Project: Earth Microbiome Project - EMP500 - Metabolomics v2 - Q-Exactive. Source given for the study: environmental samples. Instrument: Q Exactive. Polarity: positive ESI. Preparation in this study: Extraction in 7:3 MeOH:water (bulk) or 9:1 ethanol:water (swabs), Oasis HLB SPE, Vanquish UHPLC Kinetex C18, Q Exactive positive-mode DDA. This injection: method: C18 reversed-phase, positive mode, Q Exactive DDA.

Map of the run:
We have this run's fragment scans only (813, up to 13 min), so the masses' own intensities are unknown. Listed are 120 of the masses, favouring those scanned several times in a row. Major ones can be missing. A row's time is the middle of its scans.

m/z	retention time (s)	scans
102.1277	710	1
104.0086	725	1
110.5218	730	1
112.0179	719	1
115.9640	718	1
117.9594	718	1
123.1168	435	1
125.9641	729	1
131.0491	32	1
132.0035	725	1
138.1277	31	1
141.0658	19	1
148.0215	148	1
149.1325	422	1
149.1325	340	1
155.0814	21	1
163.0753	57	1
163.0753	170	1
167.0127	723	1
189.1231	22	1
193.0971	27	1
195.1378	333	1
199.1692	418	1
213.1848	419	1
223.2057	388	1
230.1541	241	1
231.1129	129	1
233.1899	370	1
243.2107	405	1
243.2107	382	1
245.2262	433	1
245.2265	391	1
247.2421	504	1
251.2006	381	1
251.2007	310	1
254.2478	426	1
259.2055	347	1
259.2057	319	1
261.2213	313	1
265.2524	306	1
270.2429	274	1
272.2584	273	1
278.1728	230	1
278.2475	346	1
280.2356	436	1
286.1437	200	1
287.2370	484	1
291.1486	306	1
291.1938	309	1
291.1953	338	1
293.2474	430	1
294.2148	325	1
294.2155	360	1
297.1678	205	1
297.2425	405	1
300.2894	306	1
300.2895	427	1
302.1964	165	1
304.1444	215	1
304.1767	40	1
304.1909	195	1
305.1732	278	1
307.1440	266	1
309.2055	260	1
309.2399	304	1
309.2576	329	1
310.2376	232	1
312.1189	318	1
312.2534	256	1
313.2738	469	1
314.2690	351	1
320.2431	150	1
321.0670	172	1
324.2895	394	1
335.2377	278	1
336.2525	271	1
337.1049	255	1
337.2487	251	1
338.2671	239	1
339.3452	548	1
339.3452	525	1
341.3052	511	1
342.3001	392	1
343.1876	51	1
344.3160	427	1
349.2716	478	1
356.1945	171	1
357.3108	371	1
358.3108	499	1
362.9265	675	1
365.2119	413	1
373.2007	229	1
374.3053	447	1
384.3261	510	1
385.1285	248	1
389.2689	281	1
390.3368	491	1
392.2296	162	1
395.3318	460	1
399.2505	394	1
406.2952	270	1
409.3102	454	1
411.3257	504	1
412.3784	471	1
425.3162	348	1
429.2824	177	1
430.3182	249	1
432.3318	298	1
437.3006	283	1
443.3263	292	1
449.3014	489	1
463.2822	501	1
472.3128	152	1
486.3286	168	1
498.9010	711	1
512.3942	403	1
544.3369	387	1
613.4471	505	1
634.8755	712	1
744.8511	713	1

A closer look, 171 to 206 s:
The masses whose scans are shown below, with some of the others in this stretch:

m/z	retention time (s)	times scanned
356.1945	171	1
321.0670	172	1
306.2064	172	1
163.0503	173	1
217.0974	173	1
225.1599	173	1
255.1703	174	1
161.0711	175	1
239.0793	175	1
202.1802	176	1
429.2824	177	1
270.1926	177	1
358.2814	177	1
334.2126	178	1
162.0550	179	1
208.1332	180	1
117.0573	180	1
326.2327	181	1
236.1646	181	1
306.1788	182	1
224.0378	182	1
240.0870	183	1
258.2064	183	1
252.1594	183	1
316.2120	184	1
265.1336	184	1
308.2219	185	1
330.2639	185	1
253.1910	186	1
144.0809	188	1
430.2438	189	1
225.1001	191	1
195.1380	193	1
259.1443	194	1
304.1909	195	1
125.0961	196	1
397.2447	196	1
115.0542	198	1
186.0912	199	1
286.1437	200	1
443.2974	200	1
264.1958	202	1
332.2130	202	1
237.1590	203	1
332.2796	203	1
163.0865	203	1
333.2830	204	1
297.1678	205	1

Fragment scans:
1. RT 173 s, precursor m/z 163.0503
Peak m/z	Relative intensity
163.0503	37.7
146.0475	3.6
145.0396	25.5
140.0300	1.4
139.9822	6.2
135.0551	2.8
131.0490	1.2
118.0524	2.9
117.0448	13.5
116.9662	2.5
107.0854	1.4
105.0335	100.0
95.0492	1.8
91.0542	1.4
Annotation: C8H7N2O2+; most likely C8H6N2O2 as [M+H]+. No structure assigned.
Assigned peaks: 163.0503 C8H7N2O2+ precursor; 145.0396 C8H5N2O+ loss of H2O; 117.0448 C7H5N2+ loss of CH2O2; 105.0335 C7H5O+ loss of CH2N2O
Chance of each structure for C8H6N2O2 [M+H]+: O=C1Nc2ccccc2C1=NO, p=0.25; 2,3-Dihydroxyquinoxaline, O=c1[nH]c2ccccc2[nH]c1=O, p=0.04; 3-nitroso-2H-isoindol-1-ol, O=Nc1[nH]c(O)c2ccccc12, p=0.04; none of these, p=0.67

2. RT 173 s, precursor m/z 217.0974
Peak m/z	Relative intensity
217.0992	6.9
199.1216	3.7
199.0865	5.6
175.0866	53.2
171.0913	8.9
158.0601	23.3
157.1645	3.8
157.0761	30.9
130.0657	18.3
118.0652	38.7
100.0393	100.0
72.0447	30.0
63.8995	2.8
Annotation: Tentatively N-Acetyl-beta-oxotryptamine, CC(=O)NCC(=O)c1c[nH]c2ccccc12 (C12H12N2O2, [M+H]+).
Assigned peaks: 217.0992 C12H13N2O2+ precursor; 199.0865 C12H11N2O+ loss of H2O; 175.0866 C10H11N2O+ loss of C2H2O; 171.0913 C11H11N2+ loss of CH2O2; 158.0601 C10H8NO+ loss of C2H5NO; 157.0761 C10H9N2+ loss of C2H4O2; 130.0657 C9H8N+ loss of C3H5NO2; 118.0652 C8H8N+ loss of C4H5NO2; 100.0393 C4H6NO2+ loss of C8H7N; 72.0447 C3H6NO+ loss of C9H7NO
Chance of each structure for C12H12N2O2 [M+H]+: N-Acetyl-beta-oxotryptamine, CC(=O)NCC(=O)c1c[nH]c2ccccc12, p=0.70; N-[(1S)-1-(1H-indol-3-yl)-2-oxoethyl]acetamide, CC(=O)NC(C=O)c1c[nH]c2ccccc12, p=0.04; none of these, p=0.26

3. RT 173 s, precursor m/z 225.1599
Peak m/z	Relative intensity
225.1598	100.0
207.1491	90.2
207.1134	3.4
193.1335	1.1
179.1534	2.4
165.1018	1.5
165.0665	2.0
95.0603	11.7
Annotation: C12H21N2O2+; most likely C12H20N2O2 as [M+H]+. No structure assigned.
Assigned peaks: 225.1598 C12H21N2O2+ precursor; 207.1491 C12H19N2O+ loss of H2O; 95.0603 C5H7N2+ loss of C7H14O2
Chance of each structure for C12H20N2O2 [M+H]+: 8-(1-methylimidazol-2-yl)octanoic acid, Cn1ccnc1CCCCCCCC(=O)O, p=0.15; none of these, p=0.85

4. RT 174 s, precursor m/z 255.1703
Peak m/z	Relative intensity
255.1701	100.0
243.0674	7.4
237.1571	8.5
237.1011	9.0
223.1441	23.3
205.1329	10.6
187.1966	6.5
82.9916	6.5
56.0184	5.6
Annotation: Ion formula probably C13H23N2O3+.

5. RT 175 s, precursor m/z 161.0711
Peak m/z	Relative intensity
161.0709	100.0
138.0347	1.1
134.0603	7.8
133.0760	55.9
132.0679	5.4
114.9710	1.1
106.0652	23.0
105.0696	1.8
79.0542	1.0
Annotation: C9H9N2O+; most likely C9H8N2O as [M+H]+. No structure assigned.
Assigned peaks: 161.0709 C9H9N2O+ precursor; 134.0603 C8H8NO+ loss of HCN; 133.0760 C8H9N2+ loss of CO; 106.0652 C7H8N+ loss of C2HNO
Chance of each structure for C9H8N2O [M+H]+: N-(1H-indol-3-yl)formamide, O=CNc1c[nH]c2ccccc12, p=0.20; 4-(1,3-oxazol-5-yl)aniline, Nc1ccc(-c2cnco2)cc1, p=0.04; none of these, p=0.76

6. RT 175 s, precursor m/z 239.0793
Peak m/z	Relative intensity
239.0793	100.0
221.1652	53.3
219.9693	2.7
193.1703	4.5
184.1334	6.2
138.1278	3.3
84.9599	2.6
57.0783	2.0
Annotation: Elutes with scan 2, and together they fit one molecule, C12H12N2O2, as [M+H]+ there and [M+Na]+ here. That would make the ion C12H12N2NaO2+.

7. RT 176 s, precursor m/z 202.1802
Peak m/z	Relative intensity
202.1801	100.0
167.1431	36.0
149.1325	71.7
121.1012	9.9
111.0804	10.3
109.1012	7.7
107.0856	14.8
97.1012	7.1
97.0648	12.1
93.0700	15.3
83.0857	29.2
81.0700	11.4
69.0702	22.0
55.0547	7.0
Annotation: Composition C11H24NO2+; not identified further.
Assigned peaks: 202.1801 C11H24NO2+ precursor; 167.1431 C11H19O+ loss of H2O + NH3; 149.1325 C11H17+ loss of 2 H2O + NH3; 111.0804 C7H11O+; 109.1012 C8H13+; 107.0856 C8H11+; 97.1012 C7H13+ loss of C4H11NO2; 97.0648 C6H9O+; 93.0700 C7H9+; 83.0857 C6H11+ loss of C5H13NO2; 81.0700 C6H9+; 69.0702 C5H9+ loss of C6H15NO2; 55.0547 C4H7+ loss of C7H17NO2

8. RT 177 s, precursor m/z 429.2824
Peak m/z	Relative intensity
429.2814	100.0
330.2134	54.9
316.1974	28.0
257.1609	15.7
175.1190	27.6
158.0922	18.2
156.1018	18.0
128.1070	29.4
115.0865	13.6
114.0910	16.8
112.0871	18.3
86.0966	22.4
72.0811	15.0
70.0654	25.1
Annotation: C19H37N6O5+; most likely C19H36N6O5 as [M+H]+. No structure assigned.
Assigned peaks: 429.2814 C19H37N6O5+ precursor; 330.2134 C14H28N5O4+ loss of C5H9NO; 316.1974 C13H26N5O4+ loss of C6H11NO; 257.1609 C11H21N4O3+ loss of C8H16N2O2; 175.1190 C6H15N4O2+; 158.0922 C6H12N3O2+; 156.1018 C8H14NO2+; 128.1070 C7H14NO+; 115.0865 C5H11N2O+; 114.0910 C6H12NO+; 112.0871 C5H10N3+; 86.0966 C5H12N+; 72.0811 C4H10N+; 70.0654 C4H8N+

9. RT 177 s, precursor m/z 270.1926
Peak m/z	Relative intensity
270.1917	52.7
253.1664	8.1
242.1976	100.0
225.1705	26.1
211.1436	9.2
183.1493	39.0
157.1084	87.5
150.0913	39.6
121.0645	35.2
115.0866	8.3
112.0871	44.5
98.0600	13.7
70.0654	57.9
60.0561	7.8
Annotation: Ion formula probably C12H24N5O2+. Likely class: Carboxylic acids and derivatives.
Assigned peaks: 270.1917 C12H24N5O2+ precursor; 253.1664 C12H21N4O2+ loss of NH3; 242.1976 C11H24N5O+ loss of CO; 225.1705 C11H21N4O+ loss of CH3NO; 211.1436 C11H19N2O2+ loss of CH5N3; 183.1493 C10H19N2O+ loss of C2H5N3O; 157.1084 C6H13N4O+ loss of C6H11NO; 150.0913 C9H12NO+ loss of C3H12N4O; 121.0645 C8H9O+ loss of C4H15N5O; 115.0866 C5H11N2O+ loss of C7H13N3O; 112.0871 C5H10N3+ loss of C7H14N2O2; 98.0600 C5H8NO+ loss of C7H16N4O; 70.0654 C4H8N+
Chance of each structure: cyclo(L-Leu-Arg), CC(C)CC1NC(=O)C(CCCNC(=N)N)NC1=O as [M+H]+, p=0.05; CCC(C)C(NC(=O)C(N)CCCN=C(N)N)C(=O)O as [M+H-H2O]+, p=0.05; none of these, p=0.90

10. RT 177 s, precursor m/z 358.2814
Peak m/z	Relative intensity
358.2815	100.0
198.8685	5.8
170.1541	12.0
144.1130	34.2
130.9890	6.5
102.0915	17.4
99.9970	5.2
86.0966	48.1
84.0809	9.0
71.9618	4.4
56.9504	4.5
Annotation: C17H36N5O3+; most likely C17H35N5O3 as [M+H]+. No structure assigned. Likely class: Carboxylic acids and derivatives.
Assigned peaks: 358.2815 C17H36N5O3+ precursor; 170.1541 C10H20NO+ loss of C7H16N4O2; 144.1130 C6H14N3O+; 102.0915 C5H12NO+; 86.0966 C5H12N+; 84.0809 C5H10N+
Chance of each structure for C17H35N5O3 [M+H]+: CC(C)CC(=O)NC(CC(C)C)C(=O)NC(CO)CCCNC(=N)N (in silico), p=0.13; CCC(C)C(NC(=O)CC(C)C)C(=O)NC(CO)CCCNC(=N)N (in silico), p=0.03; none of these, p=0.84

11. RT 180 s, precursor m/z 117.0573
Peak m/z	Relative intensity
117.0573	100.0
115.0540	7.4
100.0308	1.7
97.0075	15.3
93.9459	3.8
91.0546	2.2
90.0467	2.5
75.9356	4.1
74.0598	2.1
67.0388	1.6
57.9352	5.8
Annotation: Neutral losses: NH3 to 100.0308, HCN to 90.0467.

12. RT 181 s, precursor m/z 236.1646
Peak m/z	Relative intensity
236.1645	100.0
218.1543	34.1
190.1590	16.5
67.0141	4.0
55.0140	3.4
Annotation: C14H22NO2+; most likely C14H21NO2 as [M+H]+. No structure assigned.
Assigned peaks: 236.1645 C14H22NO2+ precursor; 218.1543 C14H20NO+ loss of H2O; 190.1590 C13H20N+ loss of CH2O2

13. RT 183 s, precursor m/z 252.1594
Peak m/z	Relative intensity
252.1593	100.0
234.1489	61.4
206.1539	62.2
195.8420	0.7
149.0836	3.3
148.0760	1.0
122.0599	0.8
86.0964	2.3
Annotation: C14H22NO3+; most likely C14H21NO3 as [M+H]+. No structure assigned.
Assigned peaks: 252.1593 C14H22NO3+ precursor; 234.1489 C14H20NO2+ loss of H2O; 206.1539 C13H20NO+ loss of CH2O2
Chance of each structure for C14H21NO3 [M+H]+: CC(C)CC(NCCc1ccc(O)cc1)C(=O)O, p=0.10; 8-(5-hydroxy-6-methyl-2-pyridinyl)octanoic acid, Cc1nc(CCCCCCCC(=O)O)ccc1O, p=0.06; 2-[(2-hydroxy-2-phenylethyl)amino]-4-methylpentanoic acid, CC(C)CC(NCC(O)c1ccccc1)C(=O)O, p=0.05; none of these, p=0.79

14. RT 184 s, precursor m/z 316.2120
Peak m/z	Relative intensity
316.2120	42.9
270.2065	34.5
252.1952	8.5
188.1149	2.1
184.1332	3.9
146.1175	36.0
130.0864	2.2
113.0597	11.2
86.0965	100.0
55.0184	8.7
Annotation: C16H30NO5+; most likely C16H29NO5 as [M+H]+. No structure assigned.
Assigned peaks: 316.2120 C16H30NO5+ precursor; 270.2065 C15H28NO3+ loss of CH2O2; 252.1952 C15H26NO2+ loss of CH2O2 + H2O; 146.1175 C7H16NO2+ loss of C9H14O3; 113.0597 C6H9O2+; 86.0965 C5H12N+; 55.0184 C3H3O+
Chance of each structure for C16H29NO5 [M+H]+: CC(C)CC(NC(=O)CCCCCCCCC(=O)O)C(=O)O (in silico), p=0.09; CCC(C)C(NC(=O)CCCCCCCCC(=O)O)C(=O)O (in silico), p=0.05; CCCCCCCC(=O)N(C(=O)CO)C(C(=O)O)C(C)CC (in silico), p=0.03; none of these, p=0.83

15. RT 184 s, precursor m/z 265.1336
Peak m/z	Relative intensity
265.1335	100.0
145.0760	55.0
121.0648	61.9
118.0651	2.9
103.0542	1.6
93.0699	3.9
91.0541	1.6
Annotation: C17H17N2O+; most likely C17H16N2O as [M+H]+. No structure assigned.
Assigned peaks: 265.1335 C17H17N2O+ precursor; 145.0760 C9H9N2+ loss of C8H8O; 121.0648 C8H9O+ loss of C9H8N2; 118.0651 C8H8N+ loss of C9H9NO; 93.0699 C7H9+ loss of C10H8N2O
Chance of each structure for C17H16N2O [M+H]+: Oc1ccc(CCN=Cc2c[nH]c3ccccc23)cc1 (in silico), p=0.13; none of these, p=0.87

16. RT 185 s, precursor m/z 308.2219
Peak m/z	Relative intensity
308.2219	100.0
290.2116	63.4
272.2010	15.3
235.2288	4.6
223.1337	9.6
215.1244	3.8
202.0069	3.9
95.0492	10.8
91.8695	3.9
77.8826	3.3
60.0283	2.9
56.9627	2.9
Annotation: C18H30NO3+; most likely C18H29NO3 as [M+H]+. No structure assigned.
Assigned peaks: 308.2219 C18H30NO3+ precursor; 290.2116 C18H28NO2+ loss of H2O; 272.2010 C18H26NO+ loss of 2 H2O; 223.1337 C13H19O3+ loss of C5H11N; 95.0492 C6H7O+
Chance of each structure for C18H29NO3 [M+H]+: 1-hydroxy-12-(5-hydroxy-6-methylpyridin-2-yl)dodecan-6-one, Cc1nc(CCCCCCC(=O)CCCCCO)ccc1O, p=0.16; none of these, p=0.84

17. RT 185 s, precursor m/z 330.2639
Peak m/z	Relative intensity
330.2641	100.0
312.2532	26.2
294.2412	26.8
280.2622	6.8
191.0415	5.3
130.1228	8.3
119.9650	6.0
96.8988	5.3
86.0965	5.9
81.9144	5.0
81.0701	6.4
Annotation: Composition C18H36NO4+; not identified further.

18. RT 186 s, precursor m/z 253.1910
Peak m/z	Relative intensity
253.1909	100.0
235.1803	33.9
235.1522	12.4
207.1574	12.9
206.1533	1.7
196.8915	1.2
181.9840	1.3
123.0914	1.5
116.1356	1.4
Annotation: Ion formula probably C14H25N2O2+.
Assigned peaks: 253.1909 C14H25N2O2+ precursor; 235.1803 C14H23N2O+ loss of H2O; 206.1533 C13H20NO+ loss of CH5NO; 123.0914 C7H11N2+ loss of C7H14O2

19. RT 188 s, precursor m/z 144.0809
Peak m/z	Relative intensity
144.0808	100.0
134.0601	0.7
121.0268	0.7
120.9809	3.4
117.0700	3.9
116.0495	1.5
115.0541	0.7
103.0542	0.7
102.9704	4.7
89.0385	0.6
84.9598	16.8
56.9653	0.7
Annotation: Ion formula probably C10H10N+.

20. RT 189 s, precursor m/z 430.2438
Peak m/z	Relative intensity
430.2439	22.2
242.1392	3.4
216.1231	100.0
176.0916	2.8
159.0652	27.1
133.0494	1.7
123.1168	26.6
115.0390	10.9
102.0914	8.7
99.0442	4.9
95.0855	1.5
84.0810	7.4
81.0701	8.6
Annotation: Composition C21H36NO8+; not identified further. Likely class: Carboxylic acids and derivatives.
Assigned peaks: 430.2439 C21H36NO8+ precursor; 216.1231 C10H18NO4+; 159.0652 C7H11O4+; 123.1168 C9H15+; 115.0390 C5H7O3+; 102.0914 C5H12NO+; 99.0442 C5H7O2+; 84.0810 C5H10N+; 81.0701 C6H9+

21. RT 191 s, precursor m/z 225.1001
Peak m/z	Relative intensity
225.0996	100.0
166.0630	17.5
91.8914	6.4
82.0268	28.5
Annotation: C12H14N2NaO+; most likely C12H14N2O as [M+Na]+. No structure assigned.
Assigned peaks: 225.0996 C12H14N2NaO+ precursor; 166.0630 C10H9NNa+ loss of C2H5NO; 82.0268 C2H5NNaO+ loss of C10H9N

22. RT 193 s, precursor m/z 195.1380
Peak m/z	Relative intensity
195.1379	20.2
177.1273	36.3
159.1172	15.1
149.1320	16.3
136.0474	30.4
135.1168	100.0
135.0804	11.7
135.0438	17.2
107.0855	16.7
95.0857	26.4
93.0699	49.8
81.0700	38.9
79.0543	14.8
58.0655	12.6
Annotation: Composition C12H19O2+; not identified further.
Assigned peaks: 195.1379 C12H19O2+ precursor; 177.1273 C12H17O+ loss of H2O; 159.1172 C12H15+ loss of 2 H2O; 149.1320 C11H17+ loss of CH2O2; 135.1168 C10H15+ loss of C2H4O2; 135.0804 C9H11O+ loss of C3H8O; 107.0855 C8H11+ loss of C4H8O2; 95.0857 C7H11+ loss of C5H8O2; 93.0699 C7H9+ loss of C5H10O2; 81.0700 C6H9+ loss of C6H10O2; 79.0543 C6H7+ loss of C6H12O2

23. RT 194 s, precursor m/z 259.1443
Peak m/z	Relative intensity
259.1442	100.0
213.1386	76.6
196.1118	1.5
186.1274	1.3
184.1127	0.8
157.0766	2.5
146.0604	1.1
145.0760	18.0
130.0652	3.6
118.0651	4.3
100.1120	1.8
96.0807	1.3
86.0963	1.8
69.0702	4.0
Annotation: C15H19N2O2+; most likely C15H18N2O2 as [M+H]+. No structure assigned. Likely class: Carboxylic acids and derivatives.
Assigned peaks: 259.1442 C15H19N2O2+ precursor; 213.1386 C14H17N2+ loss of CH2O2; 145.0760 C9H9N2+ loss of C6H10O2; 130.0652 C9H8N+ loss of C6H11NO2; 118.0651 C8H8N+ loss of C7H11NO2; 69.0702 C5H9+ loss of C10H10N2O2
Chance of each structure for C15H18N2O2 [M+H]+: CCC(C)C(N=Cc1c[nH]c2ccccc12)C(=O)O (in silico), p=0.14; 2-(1H-indol-3-ylmethylideneamino)-4-methylpentanoic acid, CC(C)CC(N=Cc1c[nH]c2ccccc12)C(=O)O, p=0.09; none of these, p=0.77

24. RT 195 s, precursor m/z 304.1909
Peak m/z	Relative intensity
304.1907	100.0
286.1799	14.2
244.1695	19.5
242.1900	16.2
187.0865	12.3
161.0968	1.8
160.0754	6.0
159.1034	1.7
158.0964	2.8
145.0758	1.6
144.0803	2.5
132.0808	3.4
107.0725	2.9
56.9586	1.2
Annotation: Composition C18H26NO3+; not identified further.
Assigned peaks: 304.1907 C18H26NO3+ precursor; 286.1799 C18H24NO2+ loss of H2O; 244.1695 C16H22NO+ loss of C2H4O2; 242.1900 C17H24N+ loss of CH2O3; 161.0968 C11H13O+ loss of C7H13NO2; 160.0754 C10H10NO+ loss of C8H16O2; 158.0964 C11H12N+ loss of C7H14O3; 144.0803 C10H10N+ loss of C8H16O3; 132.0808 C9H10N+ loss of C9H16O3; 107.0725 C7H9N+•

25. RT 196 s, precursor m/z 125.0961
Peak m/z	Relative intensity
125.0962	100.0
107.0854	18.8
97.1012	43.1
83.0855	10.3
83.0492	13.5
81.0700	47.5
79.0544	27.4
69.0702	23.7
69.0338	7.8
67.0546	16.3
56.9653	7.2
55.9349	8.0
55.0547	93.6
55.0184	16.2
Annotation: C8H13O+; most likely C8H12O as [M+H]+. No structure assigned.
Assigned peaks: 125.0962 C8H13O+ precursor; 107.0854 C8H11+ loss of H2O; 97.1012 C7H13+ loss of CO; 83.0855 C6H11+ loss of C2H2O; 83.0492 C5H7O+ loss of C3H6; 81.0700 C6H9+ loss of C2H4O; 79.0544 C6H7+ loss of C2H6O; 69.0702 C5H9+ loss of C3H4O; 69.0338 C4H5O+ loss of C4H8; 67.0546 C5H7+ loss of C3H6O; 55.0547 C4H7+ loss of C4H6O; 55.0184 C3H3O+ loss of C5H10

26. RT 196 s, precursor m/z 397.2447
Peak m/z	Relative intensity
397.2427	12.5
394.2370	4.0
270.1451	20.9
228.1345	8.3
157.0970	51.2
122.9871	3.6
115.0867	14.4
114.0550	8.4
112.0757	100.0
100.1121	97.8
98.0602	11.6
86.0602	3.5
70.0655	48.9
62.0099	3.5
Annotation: Ion formula probably C19H33N4O5+. Likely class: Carboxylic acids and derivatives.
Assigned peaks: 397.2427 C19H33N4O5+ precursor; 270.1451 C12H20N3O4+ loss of C7H13NO; 228.1345 C10H18N3O3+ loss of C9H15NO2; 157.0970 C7H13N2O2+; 115.0867 C5H11N2O+; 114.0550 C5H8NO2+; 112.0757 C6H10NO+; 100.1121 C6H14N+; 98.0602 C5H8NO+; 70.0655 C4H8N+

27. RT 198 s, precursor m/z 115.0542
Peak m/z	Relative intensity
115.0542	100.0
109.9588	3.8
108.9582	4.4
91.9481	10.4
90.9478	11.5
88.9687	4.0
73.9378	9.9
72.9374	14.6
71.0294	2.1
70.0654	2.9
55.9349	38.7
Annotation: Reads as inorganic or metal-containing ion.

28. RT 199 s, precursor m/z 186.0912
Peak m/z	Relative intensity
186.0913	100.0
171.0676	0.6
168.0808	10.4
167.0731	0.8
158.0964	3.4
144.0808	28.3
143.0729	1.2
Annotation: C12H12NO+; most likely C12H11NO as [M+H]+. No structure assigned. Likely class: Indoles and derivatives.
Assigned peaks: 186.0913 C12H12NO+ precursor; 168.0808 C12H10N+ loss of H2O; 158.0964 C11H12N+ loss of CO; 144.0808 C10H10N+ loss of C2H2O

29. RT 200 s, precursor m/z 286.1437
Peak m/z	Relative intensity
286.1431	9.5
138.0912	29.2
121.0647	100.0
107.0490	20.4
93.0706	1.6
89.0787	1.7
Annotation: [M+H]+ of C17H19NO3, probably 3-(4-hydroxyphenyl)-N-[2-(4-hydroxyphenyl)ethyl]propanamide, O=C(CCc1ccc(O)cc1)NCCc1ccc(O)cc1. Likely class: Phenols.
Assigned peaks: 286.1431 C17H20NO3+ precursor; 138.0912 C8H12NO+ loss of C9H8O2; 121.0647 C8H9O+ loss of C9H11NO2; 107.0490 C7H7O+ hydroxybenzyl
Chance of each structure for C17H19NO3 [M+H]+: 3-(4-hydroxyphenyl)-N-[2-(4-hydroxyphenyl)ethyl]propanamide, O=C(CCc1ccc(O)cc1)NCCc1ccc(O)cc1, p=0.72; none of these, p=0.28

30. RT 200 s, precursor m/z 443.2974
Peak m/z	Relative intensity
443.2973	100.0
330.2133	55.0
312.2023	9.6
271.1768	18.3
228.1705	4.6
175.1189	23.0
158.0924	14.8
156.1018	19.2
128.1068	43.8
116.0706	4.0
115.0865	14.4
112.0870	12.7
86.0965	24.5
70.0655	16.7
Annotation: C20H39N6O5+; most likely C20H38N6O5 as [M+H]+. No structure assigned.
Assigned peaks: 443.2973 C20H39N6O5+ precursor; 330.2133 C14H28N5O4+ loss of C6H11NO; 312.2023 C14H26N5O3+ loss of C6H13NO2; 271.1768 C12H23N4O3+ loss of C8H16N2O2; 228.1705 C11H22N3O2+; 175.1189 C6H15N4O2+; 158.0924 C6H12N3O2+; 156.1018 C8H14NO2+; 128.1068 C7H14NO+; 116.0706 C5H10NO2+; 115.0865 C5H11N2O+; 112.0870 C5H10N3+; 86.0965 C5H12N+; 70.0655 C4H8N+

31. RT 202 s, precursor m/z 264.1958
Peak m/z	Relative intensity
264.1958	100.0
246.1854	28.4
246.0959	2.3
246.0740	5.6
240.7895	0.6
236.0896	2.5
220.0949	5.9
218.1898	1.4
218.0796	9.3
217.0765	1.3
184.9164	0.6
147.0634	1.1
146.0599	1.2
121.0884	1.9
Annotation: C16H26NO2+; most likely C16H25NO2 as [M+H]+. No structure assigned.
Assigned peaks: 264.1958 C16H26NO2+ precursor; 246.1854 C16H24NO+ loss of H2O; 218.1898 C15H24N+ loss of CH2O2
Chance of each structure for C16H25NO2 [M+H]+: Fawcettimine, CC1CC2CC(=O)C3CCCN4CCCC23C4(O)C1, p=0.18; Lycodoline, CC1CC2CC(=O)C3CCCN4CCCC2(O)C34C1, p=0.10; Flabelliformine (Clavatine), CC1CC2CC(=O)C3(O)CCCN4CCCC2C43C1, p=0.05; none of these, p=0.67

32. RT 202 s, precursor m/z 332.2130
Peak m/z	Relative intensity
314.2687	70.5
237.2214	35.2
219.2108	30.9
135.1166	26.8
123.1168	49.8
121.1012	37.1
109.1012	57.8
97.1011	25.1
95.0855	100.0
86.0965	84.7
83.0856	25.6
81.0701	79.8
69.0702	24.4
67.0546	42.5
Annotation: Low-mass fragments fit 135.1166 C10H15+, 123.1168 C9H15+, 109.1012 C8H13+, 97.1011 C7H13+, 95.0855 C7H11+, 86.0965 C5H12N+, 83.0856 C6H11+, 81.0701 C6H9+, 69.0702 C5H9+, 67.0546 C5H7+. Possible markers: 86.0965 (leucine or isoleucine immonium).

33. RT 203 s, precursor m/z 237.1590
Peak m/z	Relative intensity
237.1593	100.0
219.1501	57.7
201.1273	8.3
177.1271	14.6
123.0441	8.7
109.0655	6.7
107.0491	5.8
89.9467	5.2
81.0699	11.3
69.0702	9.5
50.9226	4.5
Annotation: Low-mass fragments fit 123.0441 C7H7O2+, 107.0491 C7H7O+, 81.0699 C6H9+, 69.0702 C5H9+.

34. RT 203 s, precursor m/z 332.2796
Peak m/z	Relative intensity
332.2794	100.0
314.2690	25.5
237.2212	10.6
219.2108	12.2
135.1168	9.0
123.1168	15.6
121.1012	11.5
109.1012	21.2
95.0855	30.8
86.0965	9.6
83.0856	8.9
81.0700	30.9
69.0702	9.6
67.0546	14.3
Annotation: Composition C18H38NO4+; not identified further.
Assigned peaks: 332.2794 C18H38NO4+ precursor; 314.2690 C18H36NO3+ loss of H2O; 237.2212 C16H29O+; 219.2108 C16H27+; 135.1168 C10H15+; 123.1168 C9H15+; 109.1012 C8H13+; 95.0855 C7H11+; 83.0856 C6H11+; 81.0700 C6H9+; 69.0702 C5H9+; 67.0546 C5H7+

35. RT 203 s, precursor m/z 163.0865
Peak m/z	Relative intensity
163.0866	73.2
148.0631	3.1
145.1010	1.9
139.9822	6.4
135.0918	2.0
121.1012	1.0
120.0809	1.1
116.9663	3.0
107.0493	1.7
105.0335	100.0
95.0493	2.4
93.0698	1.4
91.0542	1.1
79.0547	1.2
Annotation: C9H11N2O+; most likely C9H10N2O as [M+H]+. No structure assigned.
Assigned peaks: 163.0866 C9H11N2O+ precursor; 105.0335 C7H5O+ loss of C2H6N2

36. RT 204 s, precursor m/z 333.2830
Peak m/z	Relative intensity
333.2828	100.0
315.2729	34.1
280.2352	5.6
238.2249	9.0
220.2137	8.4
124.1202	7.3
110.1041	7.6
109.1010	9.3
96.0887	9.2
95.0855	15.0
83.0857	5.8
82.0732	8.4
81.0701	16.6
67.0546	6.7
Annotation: Composition C18H38NO4+; not identified further. The selected precursor is its M+1 isotope peak.

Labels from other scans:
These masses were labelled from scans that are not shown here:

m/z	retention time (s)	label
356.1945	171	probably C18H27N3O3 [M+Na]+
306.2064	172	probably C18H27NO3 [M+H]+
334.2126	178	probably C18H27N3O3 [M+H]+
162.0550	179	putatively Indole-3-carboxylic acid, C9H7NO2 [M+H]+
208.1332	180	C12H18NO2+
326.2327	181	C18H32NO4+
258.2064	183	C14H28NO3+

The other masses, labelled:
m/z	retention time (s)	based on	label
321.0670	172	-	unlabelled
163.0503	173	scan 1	probably C8H6N2O2 [M+H]+
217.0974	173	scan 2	tentatively N-Acetyl-beta-oxotryptamine, C12H12N2O2 [M+H]+
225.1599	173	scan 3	probably C12H20N2O2 [M+H]+
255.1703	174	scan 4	tentatively C13H23N2O3+
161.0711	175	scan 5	probably C9H8N2O [M+H]+
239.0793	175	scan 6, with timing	probably [M+Na]+ of the molecule that gives 217.0974 (tentatively N-Acetyl-beta-oxotryptamine)
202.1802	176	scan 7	C11H24NO2+
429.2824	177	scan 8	probably C19H36N6O5 [M+H]+
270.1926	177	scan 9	tentatively C12H24N5O2+
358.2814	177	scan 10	probably C17H35N5O3 [M+H]+
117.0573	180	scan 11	unlabelled
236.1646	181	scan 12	probably C14H21NO2 [M+H]+
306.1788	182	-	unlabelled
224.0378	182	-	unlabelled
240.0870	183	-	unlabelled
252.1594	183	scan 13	probably C14H21NO3 [M+H]+
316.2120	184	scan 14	probably C16H29NO5 [M+H]+
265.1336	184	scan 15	probably C17H16N2O [M+H]+
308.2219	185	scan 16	probably C18H29NO3 [M+H]+
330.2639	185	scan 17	probably C18H36NO4+
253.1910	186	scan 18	tentatively C14H25N2O2+
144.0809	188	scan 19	tentatively C10H10N+
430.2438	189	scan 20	C21H36NO8+
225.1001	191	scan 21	probably C12H14N2O [M+Na]+
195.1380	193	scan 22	C12H19O2+
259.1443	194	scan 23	probably C15H18N2O2 [M+H]+
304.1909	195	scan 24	C18H26NO3+
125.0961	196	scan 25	probably C8H12O [M+H]+
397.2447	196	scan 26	tentatively C19H33N4O5+
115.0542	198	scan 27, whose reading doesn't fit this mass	unlabelled
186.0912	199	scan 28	probably C12H11NO [M+H]+
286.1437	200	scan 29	likely 3-(4-hydroxyphenyl)-N-[2-(4-hydroxyphenyl)ethyl]propanamide, C17H19NO3 [M+H]+
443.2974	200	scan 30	probably C20H38N6O5 [M+H]+
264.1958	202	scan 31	probably C16H25NO2 [M+H]+
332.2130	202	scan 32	unlabelled
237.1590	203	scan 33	unlabelled
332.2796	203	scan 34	C18H38NO4+
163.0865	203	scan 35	probably C9H10N2O [M+H]+
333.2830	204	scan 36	perhaps an isotope peak of C18H38NO4+
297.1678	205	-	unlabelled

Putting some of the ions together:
- At 173 s, 2 masses probably come from one molecule, tentatively N-Acetyl-beta-oxotryptamine (C12H12N2O2): 217.0974 [M+H]+ and 239.0793 [M+Na]+.